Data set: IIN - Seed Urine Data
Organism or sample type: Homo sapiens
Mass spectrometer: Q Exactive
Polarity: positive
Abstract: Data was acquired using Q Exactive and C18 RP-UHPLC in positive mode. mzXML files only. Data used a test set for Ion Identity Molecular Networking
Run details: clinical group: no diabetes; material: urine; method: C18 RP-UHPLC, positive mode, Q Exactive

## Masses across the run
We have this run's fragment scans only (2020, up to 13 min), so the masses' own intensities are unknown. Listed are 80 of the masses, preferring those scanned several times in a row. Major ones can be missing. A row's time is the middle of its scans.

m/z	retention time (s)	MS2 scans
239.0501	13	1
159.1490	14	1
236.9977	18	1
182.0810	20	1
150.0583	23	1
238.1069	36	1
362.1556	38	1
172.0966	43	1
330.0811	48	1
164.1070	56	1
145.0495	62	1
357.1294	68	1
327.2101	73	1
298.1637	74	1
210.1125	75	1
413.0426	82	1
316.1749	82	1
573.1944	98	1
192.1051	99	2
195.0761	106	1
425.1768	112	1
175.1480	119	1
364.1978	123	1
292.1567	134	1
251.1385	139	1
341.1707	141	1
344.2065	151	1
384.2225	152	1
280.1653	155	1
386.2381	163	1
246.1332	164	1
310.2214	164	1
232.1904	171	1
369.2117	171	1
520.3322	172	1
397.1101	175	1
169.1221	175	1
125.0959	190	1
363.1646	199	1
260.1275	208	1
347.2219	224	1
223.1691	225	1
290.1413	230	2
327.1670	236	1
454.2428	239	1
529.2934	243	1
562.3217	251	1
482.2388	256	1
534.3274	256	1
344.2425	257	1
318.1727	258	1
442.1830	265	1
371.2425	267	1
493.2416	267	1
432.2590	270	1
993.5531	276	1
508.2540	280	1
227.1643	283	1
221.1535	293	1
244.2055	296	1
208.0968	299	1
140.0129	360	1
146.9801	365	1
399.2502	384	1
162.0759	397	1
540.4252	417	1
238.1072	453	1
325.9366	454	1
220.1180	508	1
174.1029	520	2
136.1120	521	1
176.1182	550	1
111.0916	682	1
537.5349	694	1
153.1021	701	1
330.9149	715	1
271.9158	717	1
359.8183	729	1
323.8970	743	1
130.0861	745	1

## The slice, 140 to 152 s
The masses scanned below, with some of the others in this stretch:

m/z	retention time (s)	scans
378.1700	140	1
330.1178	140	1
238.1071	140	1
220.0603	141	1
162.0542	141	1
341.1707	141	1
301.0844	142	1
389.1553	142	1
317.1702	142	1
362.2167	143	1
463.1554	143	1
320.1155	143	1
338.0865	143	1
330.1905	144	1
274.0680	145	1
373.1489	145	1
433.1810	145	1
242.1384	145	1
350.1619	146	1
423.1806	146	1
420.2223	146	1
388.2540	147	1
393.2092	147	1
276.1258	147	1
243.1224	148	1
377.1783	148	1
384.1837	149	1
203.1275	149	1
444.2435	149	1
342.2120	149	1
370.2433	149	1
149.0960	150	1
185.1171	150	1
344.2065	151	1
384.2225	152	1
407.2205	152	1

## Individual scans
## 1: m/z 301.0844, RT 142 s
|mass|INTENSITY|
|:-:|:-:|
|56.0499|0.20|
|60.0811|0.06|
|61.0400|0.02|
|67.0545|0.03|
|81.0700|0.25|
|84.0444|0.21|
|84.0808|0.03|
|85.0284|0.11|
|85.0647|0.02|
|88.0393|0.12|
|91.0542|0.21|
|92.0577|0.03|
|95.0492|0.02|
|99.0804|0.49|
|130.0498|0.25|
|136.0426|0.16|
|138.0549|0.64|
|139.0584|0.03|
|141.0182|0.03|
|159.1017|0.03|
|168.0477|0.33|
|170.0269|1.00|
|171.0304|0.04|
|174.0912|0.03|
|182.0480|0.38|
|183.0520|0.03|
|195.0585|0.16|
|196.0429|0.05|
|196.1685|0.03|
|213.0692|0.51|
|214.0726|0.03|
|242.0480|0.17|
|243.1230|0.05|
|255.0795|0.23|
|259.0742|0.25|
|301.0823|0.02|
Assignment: Likely formula C12H16N2O5S ([M+H]+, ion C12H17N2O5S+). (p = 0.81).
Peak assignments: 301.0823 C12H17N2O5S+ (precursor); 259.0742 C10H15N2O4S+ loss of C2H2O; 255.0795 C11H15N2O3S+ loss of CH2O2; 242.0480 C10H12NO4S+ loss of C2H5NO; 213.0692 C9H13N2O2S+ loss of C3H4O3; 196.0429 C9H10NO2S+ loss of C3H7NO3; 195.0585 C9H11N2OS+ loss of C3H6O4; 182.0480 C5H12NO4S+ loss of C7H5NO; 170.0269 C7H8NO2S+ loss of C5H9NO3; 168.0477 C8H10NOS+ loss of C4H7NO4; 138.0549 C7H8NO2+ loss of C5H9NO3S; 136.0426 C4H10NO2S+ loss of C8H7NO3; 130.0498 C5H8NO3+ loss of C7H9NO2S; 99.0804 C6H11O+; 91.0542 C7H7+; 88.0393 C3H6NO2+; 85.0284 C4H5O2+; 84.0444 C4H6NO+; 81.0700 C6H9+; 60.0811 C3H10N+; 56.0499 C3H6N+

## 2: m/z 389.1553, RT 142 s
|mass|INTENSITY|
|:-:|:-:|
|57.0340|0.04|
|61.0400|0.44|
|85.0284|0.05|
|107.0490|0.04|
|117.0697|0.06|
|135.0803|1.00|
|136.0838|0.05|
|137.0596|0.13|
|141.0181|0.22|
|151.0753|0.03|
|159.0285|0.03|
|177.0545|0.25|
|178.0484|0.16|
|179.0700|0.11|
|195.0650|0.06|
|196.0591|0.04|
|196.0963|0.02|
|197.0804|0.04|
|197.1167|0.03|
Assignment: Formula candidates: C16H25N2O9+ 0.61. Top candidate: [M+H]+ of C16H24N2O9. Assuming C16H25N2O9+: assigned ions: 195.0650 C10H11O4+, 179.0700 C10H11O3+, 177.0545 C10H9O3+, 141.0181 C6H5O4+, 137.0596 C8H9O2+, 135.0803 C9H11O+, 117.0697 C9H9+, 85.0284 C4H5O2+, 57.0340 C3H5O+.

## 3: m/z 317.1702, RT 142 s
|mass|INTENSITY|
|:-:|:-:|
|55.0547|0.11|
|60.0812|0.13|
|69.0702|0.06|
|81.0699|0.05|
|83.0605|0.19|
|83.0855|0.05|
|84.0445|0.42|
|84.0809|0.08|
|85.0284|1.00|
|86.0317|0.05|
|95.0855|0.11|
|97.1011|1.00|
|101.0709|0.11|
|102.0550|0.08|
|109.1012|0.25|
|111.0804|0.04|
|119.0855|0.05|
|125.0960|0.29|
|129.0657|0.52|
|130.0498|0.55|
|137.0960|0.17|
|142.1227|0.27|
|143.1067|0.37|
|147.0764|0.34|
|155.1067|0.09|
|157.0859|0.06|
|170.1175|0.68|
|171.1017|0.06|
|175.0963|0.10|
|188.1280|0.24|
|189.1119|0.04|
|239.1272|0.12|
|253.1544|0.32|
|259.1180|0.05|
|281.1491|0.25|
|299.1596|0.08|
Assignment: Likely formula C14H24N2O6 ([M+H]+, ion C14H25N2O6+). (p = 1.00).
Peak assignments: 299.1596 C14H23N2O5+ loss of H2O; 281.1491 C14H21N2O4+ loss of 2 H2O; 259.1180 C12H19O6+ loss of C2H6N2; 253.1544 C13H21N2O3+ loss of CH2O2 + H2O; 239.1272 C13H19O4+ loss of CH6N2O2; 189.1119 C9H17O4+ loss of C5H8N2O2; 188.1280 C9H18NO3+ loss of C5H7NO3; 175.0963 C8H15O4+ loss of C6H10N2O2; 171.1017 C9H15O3+ loss of C5H10N2O3; 170.1175 C9H16NO2+ loss of C5H9NO4; 157.0859 C8H13O3+ loss of C6H12N2O3; 155.1067 C9H15O2+ loss of C5H10N2O4; 147.0764 C5H11N2O3+ loss of C9H14O3; 143.1067 C8H15O2+ loss of C6H10N2O4; 142.1227 C8H16NO+ loss of C6H9NO5; 137.0960 C9H13O+ loss of C5H12N2O5; 130.0498 C5H8NO3+ loss of C9H17NO3; 129.0657 C5H9N2O2+ loss of C9H16O4; 125.0960 C8H13O+ loss of C6H12N2O5; 119.0855 C9H11+ loss of C5H14N2O6; 111.0804 C7H11O+; 109.1012 C8H13+; 102.0550 C4H8NO2+; 101.0709 C4H9N2O+; 97.1011 C7H13+; 95.0855 C7H11+; 85.0284 C4H5O2+; 84.0809 C5H10N+; 84.0445 C4H6NO+; 83.0855 C6H11+; 83.0605 C4H7N2+; 81.0699 C6H9+; 69.0702 C5H9+; 60.0812 C3H10N+; 55.0547 C4H7+

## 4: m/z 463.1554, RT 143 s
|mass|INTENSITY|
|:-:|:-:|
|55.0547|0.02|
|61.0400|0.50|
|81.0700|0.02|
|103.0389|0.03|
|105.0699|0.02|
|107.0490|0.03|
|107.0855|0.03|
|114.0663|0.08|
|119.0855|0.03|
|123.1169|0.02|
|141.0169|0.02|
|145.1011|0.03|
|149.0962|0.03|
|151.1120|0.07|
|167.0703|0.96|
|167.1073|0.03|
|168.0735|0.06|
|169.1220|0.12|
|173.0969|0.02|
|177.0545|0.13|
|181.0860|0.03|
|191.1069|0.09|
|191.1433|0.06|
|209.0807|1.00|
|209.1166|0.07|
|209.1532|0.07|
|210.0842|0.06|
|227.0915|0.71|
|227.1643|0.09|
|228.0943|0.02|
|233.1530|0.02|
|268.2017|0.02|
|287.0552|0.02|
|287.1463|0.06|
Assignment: Formula candidates: C18H27N2O12+ 0.74. Top candidate: [M+H]+ of C18H26N2O12. Assuming C18H27N2O12+: assigned ions: 227.1643 C13H23O3+, 227.0915 C11H15O5+, 209.1532 C13H21O2+, 209.1166 C12H17O3+, 209.0807 C11H13O4+, 191.1433 C13H19O+, 191.1069 C12H15O2+, 177.0545 C10H9O3+, 169.1220 C10H17O2+, 167.0703 C9H11O3+, 151.1120 C10H15O+.

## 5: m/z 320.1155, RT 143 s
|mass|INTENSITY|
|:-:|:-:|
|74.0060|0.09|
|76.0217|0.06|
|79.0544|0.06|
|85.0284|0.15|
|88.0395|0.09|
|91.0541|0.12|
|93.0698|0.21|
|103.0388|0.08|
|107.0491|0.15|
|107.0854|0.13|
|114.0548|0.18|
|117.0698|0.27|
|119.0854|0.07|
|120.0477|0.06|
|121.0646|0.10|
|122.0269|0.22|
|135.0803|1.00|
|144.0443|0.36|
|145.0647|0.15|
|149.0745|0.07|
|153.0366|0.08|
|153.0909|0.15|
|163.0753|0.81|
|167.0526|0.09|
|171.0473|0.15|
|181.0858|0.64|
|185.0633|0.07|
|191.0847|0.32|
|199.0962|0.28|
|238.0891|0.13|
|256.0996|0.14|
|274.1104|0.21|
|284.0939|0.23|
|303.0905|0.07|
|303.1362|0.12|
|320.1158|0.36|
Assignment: Likely formula C13H21NO6S ([M+H]+, ion C13H22NO6S+). (p = 0.95).
Peak assignments: 320.1158 C13H22NO6S+ (precursor); 303.0905 C13H19O6S+ loss of NH3; 284.0939 C13H18NO4S+ loss of 2 H2O; 274.1104 C12H20NO4S+ loss of CH2O2; 256.0996 C12H18NO3S+ loss of CH2O2 + H2O; 238.0891 C12H16NO2S+; 199.0962 C10H15O4+ loss of C3H7NO2S; 185.0633 C9H13O2S+ loss of C4H9NO4; 181.0858 C10H13O3+ loss of C3H9NO3S; 171.0473 C8H11O2S+ loss of C5H11NO4; 167.0526 C9H11OS+ loss of C4H11NO5; 163.0753 C10H11O2+; 153.0909 C9H13O2+ loss of C4H9NO4S; 153.0366 C8H9OS+ loss of C5H13NO5; 145.0647 C10H9O+; 144.0443 C9H6NO+; 135.0803 C9H11O+ loss of C4H11NO5S; 122.0269 C3H8NO2S+ loss of C10H14O4; 121.0646 C8H9O+ loss of C5H13NO5S; 120.0477 C4H10NOS+; 119.0854 C9H11+; 117.0698 C9H9+; 114.0548 C5H8NO2+; 107.0854 C8H11+; 107.0491 C7H7O+; 103.0388 C4H7O3+; 93.0698 C7H9+; 91.0541 C7H7+; 88.0395 C3H6NO2+; 85.0284 C4H5O2+; 79.0544 C6H7+; 76.0217 C2H6NS+; 74.0060 C2H4NS+

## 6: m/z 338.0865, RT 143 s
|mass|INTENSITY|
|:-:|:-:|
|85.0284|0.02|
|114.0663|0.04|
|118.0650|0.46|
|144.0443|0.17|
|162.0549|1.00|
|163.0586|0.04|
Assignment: Likely formula C15H15NO8 ([M+H]+, ion C15H16NO8+). (p = 0.99).
Peak assignments: 162.0549 C9H8NO2+ loss of C6H8O6; 144.0443 C9H6NO+ loss of C6H10O7; 118.0650 C8H8N+

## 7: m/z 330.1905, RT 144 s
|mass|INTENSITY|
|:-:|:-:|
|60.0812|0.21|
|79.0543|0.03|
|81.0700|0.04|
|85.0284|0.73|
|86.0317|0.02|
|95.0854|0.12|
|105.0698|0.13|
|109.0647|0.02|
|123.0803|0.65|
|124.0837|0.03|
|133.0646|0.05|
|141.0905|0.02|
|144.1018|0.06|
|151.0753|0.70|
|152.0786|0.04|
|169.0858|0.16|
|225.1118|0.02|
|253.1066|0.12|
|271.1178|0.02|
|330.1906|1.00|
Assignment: Fragments are those of a acylcarnitine. Mass fits CAR 9:2;O2, C16H27NO6, as [M+H]+.
Peak assignments: 330.1906 C16H28NO6+ (precursor); 253.1066 C13H17O5+; 169.0858 C9H13O3+ loss of C7H15NO3; 151.0753 C9H11O2+ loss of C7H17NO4; 144.1018 C7H14NO2+ loss of C9H14O4; 133.0646 C9H9O+; 123.0803 C8H11O+; 105.0698 C8H9+; 95.0854 C7H11+; 85.0284 C4H5O2+; 81.0700 C6H9+; 60.0812 C3H10N+

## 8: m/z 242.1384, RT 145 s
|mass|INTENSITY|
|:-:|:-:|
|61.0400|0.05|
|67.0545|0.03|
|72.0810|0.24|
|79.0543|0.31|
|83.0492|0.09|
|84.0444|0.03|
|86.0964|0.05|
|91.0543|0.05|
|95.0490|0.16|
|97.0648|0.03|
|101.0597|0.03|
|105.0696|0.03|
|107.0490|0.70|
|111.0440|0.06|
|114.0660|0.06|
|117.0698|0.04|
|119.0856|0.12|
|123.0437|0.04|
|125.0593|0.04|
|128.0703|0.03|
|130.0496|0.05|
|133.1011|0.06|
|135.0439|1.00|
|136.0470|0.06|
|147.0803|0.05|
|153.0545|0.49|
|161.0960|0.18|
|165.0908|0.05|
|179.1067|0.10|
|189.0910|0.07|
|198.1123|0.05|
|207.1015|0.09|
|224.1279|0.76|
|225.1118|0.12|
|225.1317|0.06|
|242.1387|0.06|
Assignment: The ion is C12H20NO4+. (p = 0.98).
Peak assignments: 242.1387 C12H20NO4+ (precursor); 225.1118 C12H17O4+ loss of NH3; 224.1279 C12H18NO3+ loss of H2O; 207.1015 C12H15O3+ loss of H2O + NH3; 198.1123 C10H16NO3+ loss of C2H4O; 189.0910 C12H13O2+ loss of 2 H2O + NH3; 179.1067 C11H15O2+ loss of CH5NO2; 165.0908 C10H13O2+ loss of C2H7NO2; 161.0960 C11H13O+; 153.0545 C8H9O3+ loss of C4H11NO; 147.0803 C10H11O+; 133.1011 C10H13+ loss of C2H7NO4; 130.0496 C5H8NO3+ loss of C7H12O; 125.0593 C7H9O2+ loss of C5H11NO2; 123.0437 C7H7O2+ loss of C5H13NO2; 119.0856 C9H11+ loss of C3H9NO4; 111.0440 C6H7O2+ loss of C6H13NO2; 107.0490 C7H7O+ loss of C5H13NO3; 95.0490 C6H7O+ loss of C6H13NO3; 91.0543 C7H7+ loss of C5H13NO4; 86.0964 C5H12N+ loss of C7H8O4; 83.0492 C5H7O+ loss of C7H13NO3; 79.0543 C6H7+ loss of C6H13NO4; 72.0810 C4H10N+ loss of C8H10O4

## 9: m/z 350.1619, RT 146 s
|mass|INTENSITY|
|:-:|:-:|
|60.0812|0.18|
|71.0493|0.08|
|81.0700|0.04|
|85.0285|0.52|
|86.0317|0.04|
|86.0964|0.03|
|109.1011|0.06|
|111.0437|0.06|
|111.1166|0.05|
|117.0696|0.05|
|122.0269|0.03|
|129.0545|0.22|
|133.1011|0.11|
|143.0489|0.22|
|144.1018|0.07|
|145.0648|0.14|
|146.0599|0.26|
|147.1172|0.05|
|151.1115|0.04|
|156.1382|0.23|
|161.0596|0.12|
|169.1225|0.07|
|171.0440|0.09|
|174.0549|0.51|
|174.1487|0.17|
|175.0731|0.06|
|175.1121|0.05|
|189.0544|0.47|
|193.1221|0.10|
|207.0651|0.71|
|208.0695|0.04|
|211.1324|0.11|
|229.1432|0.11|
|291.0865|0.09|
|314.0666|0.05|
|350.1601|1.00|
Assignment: Small ions: 174.1487 C9H20NO2+, 169.1225 C10H17O2+, 156.1382 C9H18NO+, 151.1115 C10H15O+, 147.1172 C11H15+, 144.1018 C7H14NO2+, 133.1011 C10H13+, 129.0545 C6H9O3+, 117.0696 C9H9+, 111.1166 C8H15+, 109.1011 C8H13+, 85.0285 C4H5O2+, 81.0700 C6H9+, 71.0493 C4H7O+, 60.0812 C3H10N+. Formula candidates: C15H28NO6S+ 0.09.

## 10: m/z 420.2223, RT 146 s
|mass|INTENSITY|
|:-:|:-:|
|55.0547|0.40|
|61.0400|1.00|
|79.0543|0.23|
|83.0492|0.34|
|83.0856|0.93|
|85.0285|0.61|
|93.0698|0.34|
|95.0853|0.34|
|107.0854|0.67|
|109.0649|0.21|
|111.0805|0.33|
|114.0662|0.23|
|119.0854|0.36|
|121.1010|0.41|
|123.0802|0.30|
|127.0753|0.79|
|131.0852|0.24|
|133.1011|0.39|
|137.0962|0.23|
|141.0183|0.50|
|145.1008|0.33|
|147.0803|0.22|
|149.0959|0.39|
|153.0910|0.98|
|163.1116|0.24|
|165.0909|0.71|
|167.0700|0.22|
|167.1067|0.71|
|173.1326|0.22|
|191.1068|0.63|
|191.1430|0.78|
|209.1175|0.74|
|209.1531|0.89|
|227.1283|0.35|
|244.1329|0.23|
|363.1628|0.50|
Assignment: Likely formula C19H30O9 ([M+NH4]+, ion C19H34NO9+). (p = 0.89).
Peak assignments: 227.1283 C12H19O4+ loss of C7H15NO5; 209.1531 C13H21O2+; 209.1175 C12H17O3+; 191.1430 C13H19O+; 191.1068 C12H15O2+; 173.1326 C13H17+; 167.1067 C10H15O2+; 167.0700 C9H11O3+; 165.0909 C10H13O2+; 163.1116 C11H15O+; 153.0910 C9H13O2+; 149.0959 C10H13O+; 147.0803 C10H11O+; 145.1008 C11H13+; 141.0183 C6H5O4+; 137.0962 C9H13O+; 133.1011 C10H13+; 131.0852 C10H11+; 127.0753 C7H11O2+; 123.0802 C8H11O+; 121.1010 C9H13+; 119.0854 C9H11+; 111.0805 C7H11O+; 109.0649 C7H9O+; 107.0854 C8H11+; 95.0853 C7H11+; 93.0698 C7H9+; 85.0285 C4H5O2+; 83.0856 C6H11+; 83.0492 C5H7O+; 79.0543 C6H7+; 55.0547 C4H7+

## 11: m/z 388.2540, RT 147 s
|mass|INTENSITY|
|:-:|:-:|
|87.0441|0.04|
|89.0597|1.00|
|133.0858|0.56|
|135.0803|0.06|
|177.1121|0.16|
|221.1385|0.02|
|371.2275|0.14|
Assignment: Likely Octaethylene glycol, OCCOCCOCCOCCOCCOCCOCCOCCO (C16H34O9, [M+NH4]+). (p = 0.90). Class: Organooxygen compounds.
Peak assignments: 371.2275 C16H35O9+ loss of NH3; 177.1121 C8H17O4+ from *CCOCCOCCOCCO; 135.0803 C9H11O+; 133.0858 C6H13O3+ from *CCOCCOCCO; 89.0597 C4H9O2+ from *CCOCCO
Ranked candidates for C16H34O9 [M+NH4]+: 0.90 Octaethylene glycol, OCCOCCOCCOCCOCCOCCOCCOCCO; 0.10 other

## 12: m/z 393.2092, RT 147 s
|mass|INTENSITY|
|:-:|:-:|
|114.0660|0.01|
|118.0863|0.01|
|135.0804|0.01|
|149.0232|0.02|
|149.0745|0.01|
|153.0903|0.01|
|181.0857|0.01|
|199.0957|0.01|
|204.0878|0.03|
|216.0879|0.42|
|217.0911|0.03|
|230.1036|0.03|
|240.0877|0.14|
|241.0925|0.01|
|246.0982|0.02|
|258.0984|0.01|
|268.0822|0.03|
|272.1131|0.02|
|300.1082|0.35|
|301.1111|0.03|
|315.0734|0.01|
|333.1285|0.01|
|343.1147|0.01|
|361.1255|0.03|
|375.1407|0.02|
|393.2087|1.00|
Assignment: Appears at about the same time as scan 11, and together they fit one molecule, C16H34O9, as [M+NH4]+ there and [M+Na]+ here. That would make the ion C16H34NaO9+.

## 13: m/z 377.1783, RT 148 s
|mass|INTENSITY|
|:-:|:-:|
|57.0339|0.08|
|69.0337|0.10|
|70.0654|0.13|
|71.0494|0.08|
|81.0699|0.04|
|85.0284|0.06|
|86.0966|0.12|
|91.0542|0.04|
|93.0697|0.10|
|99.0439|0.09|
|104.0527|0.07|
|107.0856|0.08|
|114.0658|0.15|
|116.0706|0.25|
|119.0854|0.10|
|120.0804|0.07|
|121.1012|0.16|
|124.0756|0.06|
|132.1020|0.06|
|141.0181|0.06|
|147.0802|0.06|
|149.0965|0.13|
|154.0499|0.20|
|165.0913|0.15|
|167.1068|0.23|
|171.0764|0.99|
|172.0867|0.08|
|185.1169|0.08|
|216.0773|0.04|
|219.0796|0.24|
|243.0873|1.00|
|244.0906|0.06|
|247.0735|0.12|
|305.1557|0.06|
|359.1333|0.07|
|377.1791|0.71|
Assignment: Small ions: 172.0867 C10H10N3+, 171.0764 C7H11N2O3+, 165.0913 C10H13O2+, 154.0499 C7H8NO3+, 149.0965 C10H13O+, 132.1020 C6H14NO2+, 124.0756 C7H10NO+, 121.1012 C9H13+, 120.0804 C8H10N+, 119.0854 C9H11+, 116.0706 C5H10NO2+, 114.0658 C4H8N3O+, 107.0856 C8H11+, 99.0439 C5H7O2+, 93.0697 C7H9+, 86.0966 C5H12N+, 85.0284 C4H5O2+, 71.0494 C4H7O+, 70.0654 C4H8N+, 69.0337 C4H5O+, 57.0339 C3H5O+.

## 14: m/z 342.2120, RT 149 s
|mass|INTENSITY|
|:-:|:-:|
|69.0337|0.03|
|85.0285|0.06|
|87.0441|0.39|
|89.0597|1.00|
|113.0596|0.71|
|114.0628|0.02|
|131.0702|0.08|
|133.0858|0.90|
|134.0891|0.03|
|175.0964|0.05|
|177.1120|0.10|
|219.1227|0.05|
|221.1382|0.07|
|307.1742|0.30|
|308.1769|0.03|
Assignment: Likely formula C14H28O8 ([M+NH4]+, ion C14H32NO8+). (p = 0.97).
Peak assignments: 307.1742 C14H27O7+ loss of H2O + NH3; 221.1382 C10H21O5+ loss of C4H11NO3; 177.1120 C8H17O4+ loss of C6H15NO4; 175.0964 C8H15O4+; 133.0858 C6H13O3+; 131.0702 C6H11O3+; 113.0596 C6H9O2+; 89.0597 C4H9O2+; 87.0441 C4H7O2+; 85.0285 C4H5O2+

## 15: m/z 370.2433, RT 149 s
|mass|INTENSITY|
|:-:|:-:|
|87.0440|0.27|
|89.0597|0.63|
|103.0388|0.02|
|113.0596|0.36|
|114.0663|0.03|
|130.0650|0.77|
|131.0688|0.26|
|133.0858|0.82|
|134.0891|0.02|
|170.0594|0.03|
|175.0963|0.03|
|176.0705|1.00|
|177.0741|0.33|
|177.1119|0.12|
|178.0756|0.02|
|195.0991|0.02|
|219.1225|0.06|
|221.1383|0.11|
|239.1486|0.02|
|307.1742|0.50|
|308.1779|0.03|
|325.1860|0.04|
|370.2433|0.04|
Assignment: Best ion formula, uncertain: C16H36NO8+. Another ion of the same compound would help confirm this. (p = 0.74).
Peak assignments: 370.2433 C16H36NO8+ (precursor); 325.1860 C14H29O8+ loss of C2H7N; 307.1742 C14H27O7+; 221.1383 C10H21O5+ loss of C6H15NO3; 177.1119 C8H17O4+ loss of C8H19NO4; 176.0705 C10H10NO2+; 133.0858 C6H13O3+; 130.0650 C9H8N+; 113.0596 C6H9O2+; 89.0597 C4H9O2+; 87.0440 C4H7O2+

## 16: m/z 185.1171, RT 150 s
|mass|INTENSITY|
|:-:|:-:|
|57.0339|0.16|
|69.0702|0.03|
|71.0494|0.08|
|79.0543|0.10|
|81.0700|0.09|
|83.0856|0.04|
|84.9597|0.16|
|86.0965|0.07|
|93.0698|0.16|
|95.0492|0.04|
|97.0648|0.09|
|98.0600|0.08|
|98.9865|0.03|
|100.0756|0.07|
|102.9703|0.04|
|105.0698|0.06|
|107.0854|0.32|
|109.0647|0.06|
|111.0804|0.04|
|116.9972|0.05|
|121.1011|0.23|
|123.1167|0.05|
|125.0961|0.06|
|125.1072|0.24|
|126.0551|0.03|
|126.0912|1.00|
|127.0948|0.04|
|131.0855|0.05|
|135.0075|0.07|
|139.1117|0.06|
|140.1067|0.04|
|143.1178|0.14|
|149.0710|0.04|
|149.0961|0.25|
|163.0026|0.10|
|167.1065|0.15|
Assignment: Likely formula C10H16O3 ([M+H]+, ion C10H17O3+). Much of the strong signal is not assigned to this ion.

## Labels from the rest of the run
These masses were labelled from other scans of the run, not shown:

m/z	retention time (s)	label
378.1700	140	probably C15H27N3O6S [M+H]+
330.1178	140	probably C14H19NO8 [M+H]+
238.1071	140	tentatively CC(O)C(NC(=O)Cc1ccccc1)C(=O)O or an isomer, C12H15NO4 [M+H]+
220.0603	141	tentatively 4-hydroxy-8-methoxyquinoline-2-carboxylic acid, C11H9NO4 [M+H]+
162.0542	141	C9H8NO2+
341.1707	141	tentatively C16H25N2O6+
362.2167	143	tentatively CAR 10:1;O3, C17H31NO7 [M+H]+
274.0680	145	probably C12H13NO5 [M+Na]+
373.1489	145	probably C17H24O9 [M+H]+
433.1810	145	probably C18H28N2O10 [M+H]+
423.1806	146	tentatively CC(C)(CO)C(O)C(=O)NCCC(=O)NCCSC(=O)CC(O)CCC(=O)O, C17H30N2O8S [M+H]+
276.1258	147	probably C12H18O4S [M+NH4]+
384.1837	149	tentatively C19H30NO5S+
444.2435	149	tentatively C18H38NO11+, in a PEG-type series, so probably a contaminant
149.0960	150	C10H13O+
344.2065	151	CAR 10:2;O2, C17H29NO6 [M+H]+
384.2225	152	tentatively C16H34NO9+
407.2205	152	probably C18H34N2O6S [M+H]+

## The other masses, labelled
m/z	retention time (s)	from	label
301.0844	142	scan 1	probably C12H16N2O5S [M+H]+
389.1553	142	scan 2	unlabelled
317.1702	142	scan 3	probably C14H24N2O6 [M+H]+
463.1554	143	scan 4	unlabelled
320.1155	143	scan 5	probably C13H21NO6S [M+H]+
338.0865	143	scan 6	probably C15H15NO8 [M+H]+
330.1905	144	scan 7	CAR 9:2;O2, C16H27NO6 [M+H]+
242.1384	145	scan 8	C12H20NO4+
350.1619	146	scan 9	unlabelled
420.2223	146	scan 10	probably C19H30O9 [M+NH4]+
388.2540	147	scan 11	likely Octaethylene glycol, C16H34O9 [M+NH4]+, usually a lab contaminant
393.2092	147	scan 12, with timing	probably [M+Na]+ of the molecule that gives 388.2540 (likely Octaethylene glycol), usually a lab contaminant
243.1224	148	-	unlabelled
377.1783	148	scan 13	unlabelled
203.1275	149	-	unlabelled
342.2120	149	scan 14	probably C14H28O8 [M+NH4]+, in a PEG-type series, so probably a contaminant
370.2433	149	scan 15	tentatively C16H36NO8+, in a PEG-type series, so probably a contaminant
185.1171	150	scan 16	probably C10H16O3 [M+H]+ (the spectrum may be mixed)

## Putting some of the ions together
- At 147 s, 2 masses probably come from one molecule, likely Octaethylene glycol (C16H34O9), usually a lab contaminant: 388.2540 [M+NH4]+ and 393.2092 [M+Na]+.